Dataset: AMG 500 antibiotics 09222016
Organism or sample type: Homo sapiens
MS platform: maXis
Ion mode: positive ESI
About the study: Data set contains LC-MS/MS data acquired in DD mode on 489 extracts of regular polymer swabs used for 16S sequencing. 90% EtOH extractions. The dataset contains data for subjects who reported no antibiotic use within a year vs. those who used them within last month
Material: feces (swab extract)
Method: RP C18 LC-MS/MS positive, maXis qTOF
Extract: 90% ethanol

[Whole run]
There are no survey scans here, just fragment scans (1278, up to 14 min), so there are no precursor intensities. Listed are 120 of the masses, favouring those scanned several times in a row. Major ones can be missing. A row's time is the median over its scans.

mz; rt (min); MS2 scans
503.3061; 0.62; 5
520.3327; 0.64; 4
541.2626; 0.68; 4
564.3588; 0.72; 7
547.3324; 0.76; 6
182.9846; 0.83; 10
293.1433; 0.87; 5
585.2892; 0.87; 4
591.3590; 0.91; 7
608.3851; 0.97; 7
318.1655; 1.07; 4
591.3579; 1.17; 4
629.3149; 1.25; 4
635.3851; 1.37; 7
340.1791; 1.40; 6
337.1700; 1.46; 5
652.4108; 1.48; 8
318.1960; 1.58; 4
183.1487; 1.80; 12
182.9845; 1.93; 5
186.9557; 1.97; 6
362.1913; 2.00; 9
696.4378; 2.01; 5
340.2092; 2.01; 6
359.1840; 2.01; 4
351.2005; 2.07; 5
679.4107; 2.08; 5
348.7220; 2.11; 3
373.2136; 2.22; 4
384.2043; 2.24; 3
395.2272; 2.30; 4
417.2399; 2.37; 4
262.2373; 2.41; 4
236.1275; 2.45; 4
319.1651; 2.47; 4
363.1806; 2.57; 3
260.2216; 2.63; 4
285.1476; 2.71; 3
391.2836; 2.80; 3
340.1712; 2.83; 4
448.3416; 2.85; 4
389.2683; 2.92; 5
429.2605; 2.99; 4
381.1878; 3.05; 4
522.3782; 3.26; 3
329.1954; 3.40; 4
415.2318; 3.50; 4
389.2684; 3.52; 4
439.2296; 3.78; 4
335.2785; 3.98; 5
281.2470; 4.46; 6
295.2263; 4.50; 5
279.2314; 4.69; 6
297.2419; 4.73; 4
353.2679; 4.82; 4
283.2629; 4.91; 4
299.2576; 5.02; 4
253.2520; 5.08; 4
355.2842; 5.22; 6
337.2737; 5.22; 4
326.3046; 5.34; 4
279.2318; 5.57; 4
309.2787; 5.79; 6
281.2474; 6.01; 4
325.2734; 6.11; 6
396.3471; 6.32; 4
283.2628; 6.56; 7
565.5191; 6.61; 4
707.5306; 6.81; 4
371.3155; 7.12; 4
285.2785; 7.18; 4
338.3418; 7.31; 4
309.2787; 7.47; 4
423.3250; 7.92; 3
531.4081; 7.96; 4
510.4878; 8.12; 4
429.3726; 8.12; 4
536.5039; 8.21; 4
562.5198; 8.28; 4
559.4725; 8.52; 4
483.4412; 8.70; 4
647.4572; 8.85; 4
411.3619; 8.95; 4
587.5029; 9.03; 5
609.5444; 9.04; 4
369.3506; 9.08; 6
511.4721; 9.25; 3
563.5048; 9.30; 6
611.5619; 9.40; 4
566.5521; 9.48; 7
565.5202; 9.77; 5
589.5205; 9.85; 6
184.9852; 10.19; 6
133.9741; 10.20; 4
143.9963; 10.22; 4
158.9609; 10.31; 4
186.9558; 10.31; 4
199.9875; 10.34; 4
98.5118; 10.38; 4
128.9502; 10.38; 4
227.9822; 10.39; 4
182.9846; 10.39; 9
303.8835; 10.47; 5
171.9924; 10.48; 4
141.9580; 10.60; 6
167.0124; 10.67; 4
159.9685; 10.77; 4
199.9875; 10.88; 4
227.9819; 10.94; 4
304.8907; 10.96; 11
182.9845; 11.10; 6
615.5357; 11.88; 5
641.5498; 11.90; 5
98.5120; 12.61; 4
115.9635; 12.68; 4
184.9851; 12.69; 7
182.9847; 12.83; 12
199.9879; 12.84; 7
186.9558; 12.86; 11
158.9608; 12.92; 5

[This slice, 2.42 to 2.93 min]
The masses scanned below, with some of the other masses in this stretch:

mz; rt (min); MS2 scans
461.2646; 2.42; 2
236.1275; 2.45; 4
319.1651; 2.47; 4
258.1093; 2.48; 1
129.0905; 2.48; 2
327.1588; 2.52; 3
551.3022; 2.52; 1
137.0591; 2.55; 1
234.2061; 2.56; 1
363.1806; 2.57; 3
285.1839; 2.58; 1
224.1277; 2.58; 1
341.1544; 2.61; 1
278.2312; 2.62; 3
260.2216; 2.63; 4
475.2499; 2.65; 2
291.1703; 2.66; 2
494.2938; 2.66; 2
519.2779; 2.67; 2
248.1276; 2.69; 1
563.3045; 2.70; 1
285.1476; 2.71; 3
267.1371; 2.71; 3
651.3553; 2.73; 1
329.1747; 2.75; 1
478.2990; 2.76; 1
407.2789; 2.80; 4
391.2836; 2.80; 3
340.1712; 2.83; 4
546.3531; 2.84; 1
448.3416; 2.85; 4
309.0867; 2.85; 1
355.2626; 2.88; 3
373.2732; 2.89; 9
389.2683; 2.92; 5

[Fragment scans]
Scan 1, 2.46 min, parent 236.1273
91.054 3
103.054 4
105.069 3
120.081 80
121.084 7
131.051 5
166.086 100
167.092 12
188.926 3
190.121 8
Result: [M+H]+ of Phe-C4:0 (C13H17NO3); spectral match. CCCC(=O)NC(Cc1ccccc1)C(=O)O.
Peak formulas, by exact mass: 91.054 = C7H7+ benzyl/tropylium; 103.054 = C8H7+ (loss of C5H11NO3); 105.069 = C8H9+ (loss of C5H9NO3); 120.081 = C8H10N+ phenylalanine immonium; 166.086 = C9H12NO2+ from *NC(Cc1ccccc1)C(=O)O; 190.121 = C12H16NO+ (loss of CH2O2)

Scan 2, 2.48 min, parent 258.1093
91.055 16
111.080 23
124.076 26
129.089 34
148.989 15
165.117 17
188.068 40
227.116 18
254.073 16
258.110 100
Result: Comes out with scan 1, and the two masses fit one molecule, C13H17NO3, as [M+H]+ there and [M+Na]+ here. That would make the ion C13H17NNaO3+.

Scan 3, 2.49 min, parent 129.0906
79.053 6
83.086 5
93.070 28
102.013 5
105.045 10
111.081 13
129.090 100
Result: Likely formula C7H12O2 ([M+H]+, ion C7H13O2+). (p = 0.86).
Peak formulas, by exact mass: 79.053 = C6H7+; 93.070 = C7H9+ (loss of 2 H2O); 111.081 = C7H11O+ (loss of H2O); 129.090 = C7H13O2+ precursor

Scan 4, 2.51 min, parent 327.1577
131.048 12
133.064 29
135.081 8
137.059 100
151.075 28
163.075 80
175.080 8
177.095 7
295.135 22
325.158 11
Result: Ion formula C20H23O4+; adduct and structure open. A better scan would help confirm this. (p = 0.97).
Possible structures for C20H26O6 [M+H-2H2O]+ (probability): Secoisolariciresinol, COc1cc(CC(CO)C(CO)Cc2ccc(O)c(OC)c2)ccc1O (0.25); COc1ccc(CC(CO)C(CO)Cc2ccc(O)c(OC)c2)cc1O (in silico) (0.03); not listed (0.72)
Peak formulas, by exact mass: 131.048 = C9H7O+ (loss of C11H16O3); 133.064 = C9H9O+ (loss of C11H14O3); 137.059 = C8H9O2+ (loss of C12H14O2); 151.075 = C9H11O2+ (loss of C11H12O2); 163.075 = C10H11O2+ (loss of C10H12O2)

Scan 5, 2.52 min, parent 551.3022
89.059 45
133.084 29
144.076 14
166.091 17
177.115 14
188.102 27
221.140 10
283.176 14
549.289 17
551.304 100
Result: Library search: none. No confident formula. Small ions: 144.076 C5H10N3O2+, 89.059 C4H9O2+.

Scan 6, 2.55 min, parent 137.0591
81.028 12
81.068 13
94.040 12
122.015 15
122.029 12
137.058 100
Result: Best ion formula, uncertain: C8H9O2+.

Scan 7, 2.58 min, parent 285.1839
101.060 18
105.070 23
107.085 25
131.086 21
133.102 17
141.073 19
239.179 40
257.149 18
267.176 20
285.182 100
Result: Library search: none. Candidate ion formulas, none certain: C19H25O2+, score 0.39. Precursor loses CH2O2 to 239.179. Small ions: 131.086 C10H11+, 107.085 C8H11+, 105.070 C8H9+.

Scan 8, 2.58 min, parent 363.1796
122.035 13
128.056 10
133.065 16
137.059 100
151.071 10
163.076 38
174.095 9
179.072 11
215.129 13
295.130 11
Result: [M+H]+ of C20H26O6; probably Secoisolariciresinol, COc1cc(CC(CO)C(CO)Cc2ccc(O)c(OC)c2)ccc1O or a near isomer. (p = 0.77).
Possible structures for C20H26O6 [M+H]+ (probability): Secoisolariciresinol, COc1cc(CC(CO)C(CO)Cc2ccc(O)c(OC)c2)ccc1O (0.28); Tetrahydrodehydrodiconiferyl alcohol, COc1cc(CC(CO)c2cc(CCCO)cc(OC)c2O)ccc1O (0.09); COc1cc(CC(CO)C(CO)Cc2ccc(O)c(CO)c2)ccc1O (0.05); not listed (0.58)
Peak formulas, by exact mass: 122.035 = C7H6O2+•; 133.065 = C9H9O+; 137.059 = C8H9O2+; 163.076 = C10H11O2+

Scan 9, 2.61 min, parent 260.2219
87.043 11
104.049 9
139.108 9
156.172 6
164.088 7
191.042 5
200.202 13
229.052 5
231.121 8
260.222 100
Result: Best ion formula, uncertain: C14H30NO3+.

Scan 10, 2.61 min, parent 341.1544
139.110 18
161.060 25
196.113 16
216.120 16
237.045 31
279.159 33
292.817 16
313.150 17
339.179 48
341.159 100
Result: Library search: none. No confident formula.

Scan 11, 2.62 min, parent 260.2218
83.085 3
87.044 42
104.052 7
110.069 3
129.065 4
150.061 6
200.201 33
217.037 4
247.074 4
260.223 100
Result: Ion formula C14H30NO3+; adduct and structure open. (p = 0.94).
Peak formulas, by exact mass: 83.085 = C6H11+ (loss of C8H19NO3); 87.044 = C4H7O2+ (loss of C10H23NO); 200.201 = C12H26NO+ (loss of C2H4O2); 260.223 = C14H30NO3+ precursor

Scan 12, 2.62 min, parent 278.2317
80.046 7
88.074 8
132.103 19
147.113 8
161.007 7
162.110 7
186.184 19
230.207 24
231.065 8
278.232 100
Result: Best ion formula, uncertain: C14H32NO4+. A better scan would help confirm this.

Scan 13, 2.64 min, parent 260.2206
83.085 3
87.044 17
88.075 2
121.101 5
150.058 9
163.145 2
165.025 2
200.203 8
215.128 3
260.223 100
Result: Best ion formula, uncertain: C14H30NO3+. A better scan would help confirm this.

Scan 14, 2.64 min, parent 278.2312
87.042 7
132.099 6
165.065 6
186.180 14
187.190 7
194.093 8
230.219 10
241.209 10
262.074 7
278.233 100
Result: Best ion formula, uncertain: C14H32NO4+. A better scan would help confirm this.

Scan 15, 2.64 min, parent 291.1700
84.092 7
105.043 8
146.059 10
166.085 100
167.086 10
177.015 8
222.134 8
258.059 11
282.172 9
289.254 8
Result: Likely formula C16H22N2O3 ([M+H]+, ion C16H23N2O3+). (p = 0.81).
Peak formulas, by exact mass: 146.059 = C9H8NO+ (loss of C7H15NO2); 166.085 = C9H12NO2+ (loss of C7H11NO)

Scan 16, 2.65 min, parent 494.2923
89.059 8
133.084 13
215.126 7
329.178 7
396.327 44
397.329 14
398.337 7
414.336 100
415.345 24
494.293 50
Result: Best ion formula, uncertain: C27H44NO5S+. A better scan would help confirm this. (p = 0.75).
Peak formulas, by exact mass: 329.178 = C17H29O4S+ (loss of C10H15NO); 414.336 = C27H44NO2+ (loss of SO3); 494.293 = C27H44NO5S+ precursor

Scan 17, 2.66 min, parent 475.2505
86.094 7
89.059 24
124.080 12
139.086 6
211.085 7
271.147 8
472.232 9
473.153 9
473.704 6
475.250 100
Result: Best ion formula, uncertain: C21H40NaO10+. This ion alone may not settle the call.

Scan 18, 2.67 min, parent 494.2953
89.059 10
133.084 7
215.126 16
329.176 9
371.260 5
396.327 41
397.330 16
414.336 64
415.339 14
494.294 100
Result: Likely formula C27H43NO5S ([M+H]+, ion C27H44NO5S+). A better scan would help confirm this. (p = 0.72).
Peak formulas, by exact mass: 215.126 = C11H19O4+; 329.176 = C17H29O4S+ (loss of C10H15NO); 371.260 = C21H39O3S+ (loss of C6H5NO2); 396.327 = C27H42NO+ (loss of H2O4S); 414.336 = C27H44NO2+ (loss of SO3); 494.294 = C27H44NO5S+ precursor

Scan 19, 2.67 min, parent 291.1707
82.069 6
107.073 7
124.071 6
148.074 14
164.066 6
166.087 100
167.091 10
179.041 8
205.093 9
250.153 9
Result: Best ion formula, uncertain: C16H23N2O3+. A better scan would help confirm this.

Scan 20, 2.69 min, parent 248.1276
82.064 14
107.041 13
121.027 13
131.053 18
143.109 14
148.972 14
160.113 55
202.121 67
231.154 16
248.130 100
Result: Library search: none. No confident formula. Precursor loses CH2O2 to 202.121.

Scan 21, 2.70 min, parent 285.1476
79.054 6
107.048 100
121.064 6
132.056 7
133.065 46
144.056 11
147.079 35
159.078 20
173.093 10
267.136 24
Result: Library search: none. No confident formula. Precursor loses H2O to 267.136. Small ions: 79.054 C6H7+.

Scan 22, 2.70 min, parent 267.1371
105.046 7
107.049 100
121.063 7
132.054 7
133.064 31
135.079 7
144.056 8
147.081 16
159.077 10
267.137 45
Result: Best ion formula, uncertain: C18H19O2+. A better scan would help confirm this. (p = 0.75).
Possible structures for C18H22O4 [M+H-2H2O]+ (probability): Enterodiol, OCC(Cc1cccc(O)c1)C(CO)Cc1cccc(O)c1 (0.15); not listed (0.85)
Peak formulas, by exact mass: 107.049 = C7H7O+ (loss of C11H12O); 121.063 = C8H9O+ (loss of C10H10O); 133.064 = C9H9O+ (loss of C9H10O); 135.079 = C9H11O+ (loss of C9H8O); 267.137 = C18H19O2+ precursor

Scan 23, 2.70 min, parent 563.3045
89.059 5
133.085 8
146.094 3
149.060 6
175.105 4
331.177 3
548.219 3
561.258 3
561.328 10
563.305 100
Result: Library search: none. No confident formula. Small ions: 89.059 C4H9O2+.

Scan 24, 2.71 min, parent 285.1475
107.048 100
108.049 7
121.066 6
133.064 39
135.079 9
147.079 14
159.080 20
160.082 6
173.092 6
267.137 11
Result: Tentatively Enterodiol, OCC(Cc1cccc(O)c1)C(CO)Cc1cccc(O)c1 (C18H22O4, [M+H-H2O]+). (p = 0.64).
Possible structures (probability): Enterodiol, OCC(Cc1cccc(O)c1)C(CO)Cc1cccc(O)c1 as [M+H-H2O]+ (0.64); Oc1cccc(CC2COCC2Cc2cccc(O)c2)c1 as [M+H]+ (0.21); not listed (0.15)
Peak formulas, by exact mass: 107.048 = C7H7O+ (loss of C11H14O2); 133.064 = C9H9O+ (loss of C9H12O2); 135.079 = C9H11O+ (loss of C9H10O2); 147.079 = C10H11O+ (loss of C8H10O2); 159.080 = C11H11O+ (loss of C7H10O2); 267.137 = C18H19O2+ (loss of H2O)

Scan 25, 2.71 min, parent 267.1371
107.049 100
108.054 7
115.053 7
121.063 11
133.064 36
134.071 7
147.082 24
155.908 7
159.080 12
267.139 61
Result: Appears at about the same time as scan 24, and the two masses fit one molecule, C18H22O4, as [M+H-H2O]+ there and [M+H-2H2O]+ here. Going by this scan only: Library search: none. Candidate ion formulas, none certain: C18H19O2+, score 0.77. Assuming C18H19O2+: assigned ions: 159.080 C11H11O+, 133.064 C9H9O+, 115.053 C9H7+, 107.049 C7H7O+.

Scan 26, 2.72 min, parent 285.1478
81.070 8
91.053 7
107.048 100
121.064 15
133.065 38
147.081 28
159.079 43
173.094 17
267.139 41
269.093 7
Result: Ion formula C18H21O3+; adduct and structure open. A better scan would help confirm this. (p = 0.94).
Possible structures (probability): Oc1cccc(CC2COCC2Cc2cccc(O)c2)c1 as [M+H]+ (0.19); Enterodiol, OCC(Cc1cccc(O)c1)C(CO)Cc1cccc(O)c1 as [M+H-H2O]+ (0.17); not listed (0.64)
Peak formulas, by exact mass: 81.070 = C6H9+; 91.053 = C7H7+ (loss of C11H14O3); 107.048 = C7H7O+ (loss of C11H14O2); 121.064 = C8H9O+ (loss of C10H12O2); 133.065 = C9H9O+ (loss of C9H12O2); 159.079 = C11H11O+ (loss of C7H10O2)

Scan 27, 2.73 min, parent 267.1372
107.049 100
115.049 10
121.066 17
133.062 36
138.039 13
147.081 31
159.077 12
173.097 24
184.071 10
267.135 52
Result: Elutes with scan 24, and the two masses fit one molecule, C18H22O4, as [M+H-H2O]+ there and [M+H-2H2O]+ here. Without that clue: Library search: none. No confident formula. Small ions: 107.049 C7H7O+.

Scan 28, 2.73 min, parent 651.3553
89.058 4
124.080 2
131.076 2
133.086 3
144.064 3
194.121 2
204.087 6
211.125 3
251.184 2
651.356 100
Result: Ion formula C29H56NaO14+; adduct and structure open. This ion alone may not settle the call.

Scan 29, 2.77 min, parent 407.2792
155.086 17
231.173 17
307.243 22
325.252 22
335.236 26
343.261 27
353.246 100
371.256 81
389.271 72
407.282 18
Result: Tentatively 3-alpha-7-beta-12-keto, CC(CCC(=O)O)C1CCC2C3C(O)CC4CC(O)CCC4(C)C3CC(=O)C12C (C24H38O5, [M+H]+). A better scan would help confirm this. (p = 0.54).
Possible structures for C24H38O5 [M+H]+ (probability): 3-alpha-7-beta-12-keto, CC(CCC(=O)O)C1CCC2C3C(O)CC4CC(O)CCC4(C)C3CC(=O)C12C (0.54); 3alpha,12beta-Dihydroxy-11-oxo-5beta-cholan-24-oic Acid, CC(CCC(=O)O)C1CCC2C3CCC4CC(O)CCC4(C)C3C(=O)C(O)C12C (0.04); CC(CCC(=O)O)C1CC(=O)C2C3CCC4CC(O)CCC4(C)C3CC(O)C12C (0.04); not listed (0.38)
Peak formulas, by exact mass: 155.086 = C12H11+; 231.173 = C16H23O+ (loss of C8H16O4); 325.252 = C23H33O+; 335.236 = C24H31O+; 343.261 = C23H35O2+ (loss of CH2O2 + H2O); 353.246 = C24H33O2+ (loss of 3 H2O); 371.256 = C24H35O3+ (loss of 2 H2O); 407.282 = C24H39O5+ precursor

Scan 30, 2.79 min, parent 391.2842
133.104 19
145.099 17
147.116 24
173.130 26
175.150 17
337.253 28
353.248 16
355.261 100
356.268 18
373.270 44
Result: Ion formula C24H39O4+; adduct and structure open. (p = 1.00). Likely class: Steroids and steroid derivatives.
Peak formulas, by exact mass: 147.116 = C11H15+; 337.253 = C24H33O+ (loss of 3 H2O); 355.261 = C24H35O2+ (loss of 2 H2O); 356.268 = C24H36O2+•

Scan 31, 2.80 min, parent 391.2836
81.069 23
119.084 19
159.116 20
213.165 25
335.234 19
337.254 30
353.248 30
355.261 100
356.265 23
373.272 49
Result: Ion formula C24H39O4+; adduct and structure open.

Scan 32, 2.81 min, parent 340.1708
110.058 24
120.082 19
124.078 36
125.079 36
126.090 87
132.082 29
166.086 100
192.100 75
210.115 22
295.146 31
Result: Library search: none. No confident formula.

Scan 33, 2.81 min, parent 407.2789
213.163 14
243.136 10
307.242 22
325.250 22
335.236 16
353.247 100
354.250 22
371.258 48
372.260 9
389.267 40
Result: [M+H]+ of C24H38O5. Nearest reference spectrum 3-alpha-7-beta-12-keto, CC(CCC(=O)O)C1CCC2C3C(O)CC4CC(O)CCC4(C)C3CC(=O)C12C; the fit is partial, so an isomer is as likely.
Peak formulas, by exact mass: 213.163 = C16H21+ (loss of C8H18O5); 307.242 = C23H31+; 353.247 = C24H33O2+ (loss of 3 H2O); 371.258 = C24H35O3+ (loss of 2 H2O)

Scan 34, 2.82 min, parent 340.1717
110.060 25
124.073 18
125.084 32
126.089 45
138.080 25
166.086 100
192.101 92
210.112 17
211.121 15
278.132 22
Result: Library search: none. No confident formula. Small ions: 110.060 C6H8NO+.

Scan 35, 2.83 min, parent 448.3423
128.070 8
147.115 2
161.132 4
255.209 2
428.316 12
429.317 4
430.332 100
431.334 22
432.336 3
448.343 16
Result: Ion formula C27H46NO4+; adduct and structure open. (p = 1.00).
Peak formulas, by exact mass: 128.070 = C6H10NO2+; 430.332 = C27H44NO3+ (loss of H2O); 448.343 = C27H46NO4+ precursor

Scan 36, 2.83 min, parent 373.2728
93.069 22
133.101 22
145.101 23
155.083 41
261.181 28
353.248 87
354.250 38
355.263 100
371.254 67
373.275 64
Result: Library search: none. No confident formula. Small ions: 145.101 C11H13+, 133.101 C10H13+.

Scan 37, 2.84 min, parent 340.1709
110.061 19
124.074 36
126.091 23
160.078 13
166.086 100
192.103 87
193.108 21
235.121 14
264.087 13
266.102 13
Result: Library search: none. No confident formula. Small ions: 126.091 C7H12NO+.

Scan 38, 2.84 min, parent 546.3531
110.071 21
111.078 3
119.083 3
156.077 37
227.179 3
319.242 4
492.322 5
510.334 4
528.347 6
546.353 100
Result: Formula C30H47N3O6, ion [M+H]+. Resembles His-CA (CC12CCC(O)CC1CC(O)C1C2CC(O)C2(C)C(C(C)CCC(=O)NC(Cc3c[nH]cn3)C(=O)O)CCC12) but not peak for peak; possibly an isomer. Could also be His-bMCA (CC(CCC(=O)NC(Cc1c[nH]cn1)C(=O)O)C1CCC2C3C(O)C(O)C4CC(O)CCC4(C)C3CCC12C).
Peak formulas, by exact mass: 110.071 = C5H8N3+; 156.077 = C6H10N3O2+; 227.179 = C17H23+; 319.242 = C24H31+; 492.322 = C30H42N3O3+ (loss of 3 H2O); 546.353 = C30H48N3O6+ precursor

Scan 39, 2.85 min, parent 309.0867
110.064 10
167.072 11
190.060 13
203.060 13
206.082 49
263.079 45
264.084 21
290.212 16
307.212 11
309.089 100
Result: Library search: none. No confident formula.

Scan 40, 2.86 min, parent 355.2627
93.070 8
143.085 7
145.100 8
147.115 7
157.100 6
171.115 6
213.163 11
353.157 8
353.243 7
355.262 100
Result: Ion formula C24H35O2+; adduct and structure open. (p = 0.99).
Peak formulas, by exact mass: 93.070 = C7H9+; 143.085 = C11H11+; 145.100 = C11H13+; 157.100 = C12H13+ (loss of C12H22O2); 213.163 = C16H21+ (loss of C8H14O2); 355.262 = C24H35O2+ precursor

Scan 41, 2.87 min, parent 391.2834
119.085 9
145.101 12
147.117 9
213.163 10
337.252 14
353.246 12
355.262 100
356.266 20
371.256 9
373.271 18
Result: [M+H-H2O]+ of cholic acid (C24H40O5); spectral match. CC(CCC(=O)O)C1CCC2C3C(O)CC4CC(O)CCC4(C)C3CC(O)C12C Could also be Muricholic acid (CC(CCC(=O)O)C1CCC2C3C(O)C(O)C4CC(O)CCC4(C)C3CCC12C).
Peak formulas, by exact mass: 119.085 = C9H11+; 145.101 = C11H13+; 147.117 = C11H15+; 213.163 = C16H21+ (loss of C8H18O4); 337.252 = C24H33O+ (loss of 3 H2O); 355.262 = C24H35O2+ (loss of 2 H2O); 373.271 = C24H37O3+ (loss of H2O)

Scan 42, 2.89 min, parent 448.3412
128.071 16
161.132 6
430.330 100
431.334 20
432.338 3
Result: Ion formula C27H46NO4+; adduct and structure open. (p = 1.00).
Peak formulas, by exact mass: 128.071 = C6H10NO2+; 161.132 = C12H17+; 430.330 = C27H44NO3+ (loss of H2O)

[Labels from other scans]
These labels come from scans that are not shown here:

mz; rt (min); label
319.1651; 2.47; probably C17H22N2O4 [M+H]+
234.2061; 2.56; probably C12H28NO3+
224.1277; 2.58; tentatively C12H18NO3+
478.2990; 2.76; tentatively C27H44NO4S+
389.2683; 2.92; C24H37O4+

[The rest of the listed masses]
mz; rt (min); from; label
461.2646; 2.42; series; likely an ethoxylated polymer, in a series with steps of C2H4O
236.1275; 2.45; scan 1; putatively Phe-C4:0, C13H17NO3 [M+H]+
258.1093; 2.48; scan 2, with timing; probably [M+Na]+ of the molecule that gives 236.1275 (putatively Phe-C4:0)
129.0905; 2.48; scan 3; probably C7H12O2 [M+H]+
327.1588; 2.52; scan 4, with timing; probably [M+H-2H2O]+ of the molecule that gives 363.1806 (likely Secoisolariciresinol or an isomer)
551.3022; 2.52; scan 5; unlabelled
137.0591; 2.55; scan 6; tentatively C8H9O2+
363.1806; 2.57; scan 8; likely Secoisolariciresinol or an isomer, C20H26O6 [M+H]+
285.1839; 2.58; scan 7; unlabelled
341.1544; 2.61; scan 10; unlabelled
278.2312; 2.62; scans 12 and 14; tentatively C14H32NO4+
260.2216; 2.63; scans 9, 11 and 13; tentatively C14H30NO3+
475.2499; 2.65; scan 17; tentatively C21H40NaO10+
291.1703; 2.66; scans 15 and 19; probably C16H22N2O3 [M+H]+
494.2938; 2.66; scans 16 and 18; probably C27H43NO5S [M+H]+
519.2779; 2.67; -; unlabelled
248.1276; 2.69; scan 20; unlabelled
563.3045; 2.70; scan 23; unlabelled
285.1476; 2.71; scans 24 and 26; tentatively Enterodiol, C18H22O4 [M+H-H2O]+
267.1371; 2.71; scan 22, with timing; probably [M+H-2H2O]+ of the molecule that gives 285.1476 (tentatively Enterodiol)
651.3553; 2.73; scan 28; probably C29H56NaO14+
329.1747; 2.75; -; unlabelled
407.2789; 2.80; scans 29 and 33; tentatively 3-alpha-7-beta-12-keto, C24H38O5 [M+H]+
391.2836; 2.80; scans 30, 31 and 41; putatively cholic acid or an isomer, C24H40O5 [M+H-H2O]+
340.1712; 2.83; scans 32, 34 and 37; unlabelled
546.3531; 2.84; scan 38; tentatively His-CA or an isomer, C30H47N3O6 [M+H]+
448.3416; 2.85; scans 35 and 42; C27H46NO4+
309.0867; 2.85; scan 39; unlabelled
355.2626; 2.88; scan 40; C24H35O2+
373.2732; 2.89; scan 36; unlabelled

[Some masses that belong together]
- At 2.45 min, 2 masses probably come from one molecule, putatively Phe-C4:0 (C13H17NO3): 236.1275 [M+H]+ and 258.1093 [M+Na]+.
- At 2.57 min, 2 masses probably come from one molecule, likely Secoisolariciresinol or an isomer (C20H26O6): 363.1806 [M+H]+ and 327.1588 [M+H-2H2O]+.
- At 2.71 min, 2 masses probably come from one molecule, tentatively Enterodiol (C18H22O4): 285.1476 [M+H-H2O]+ and 267.1371 [M+H-2H2O]+.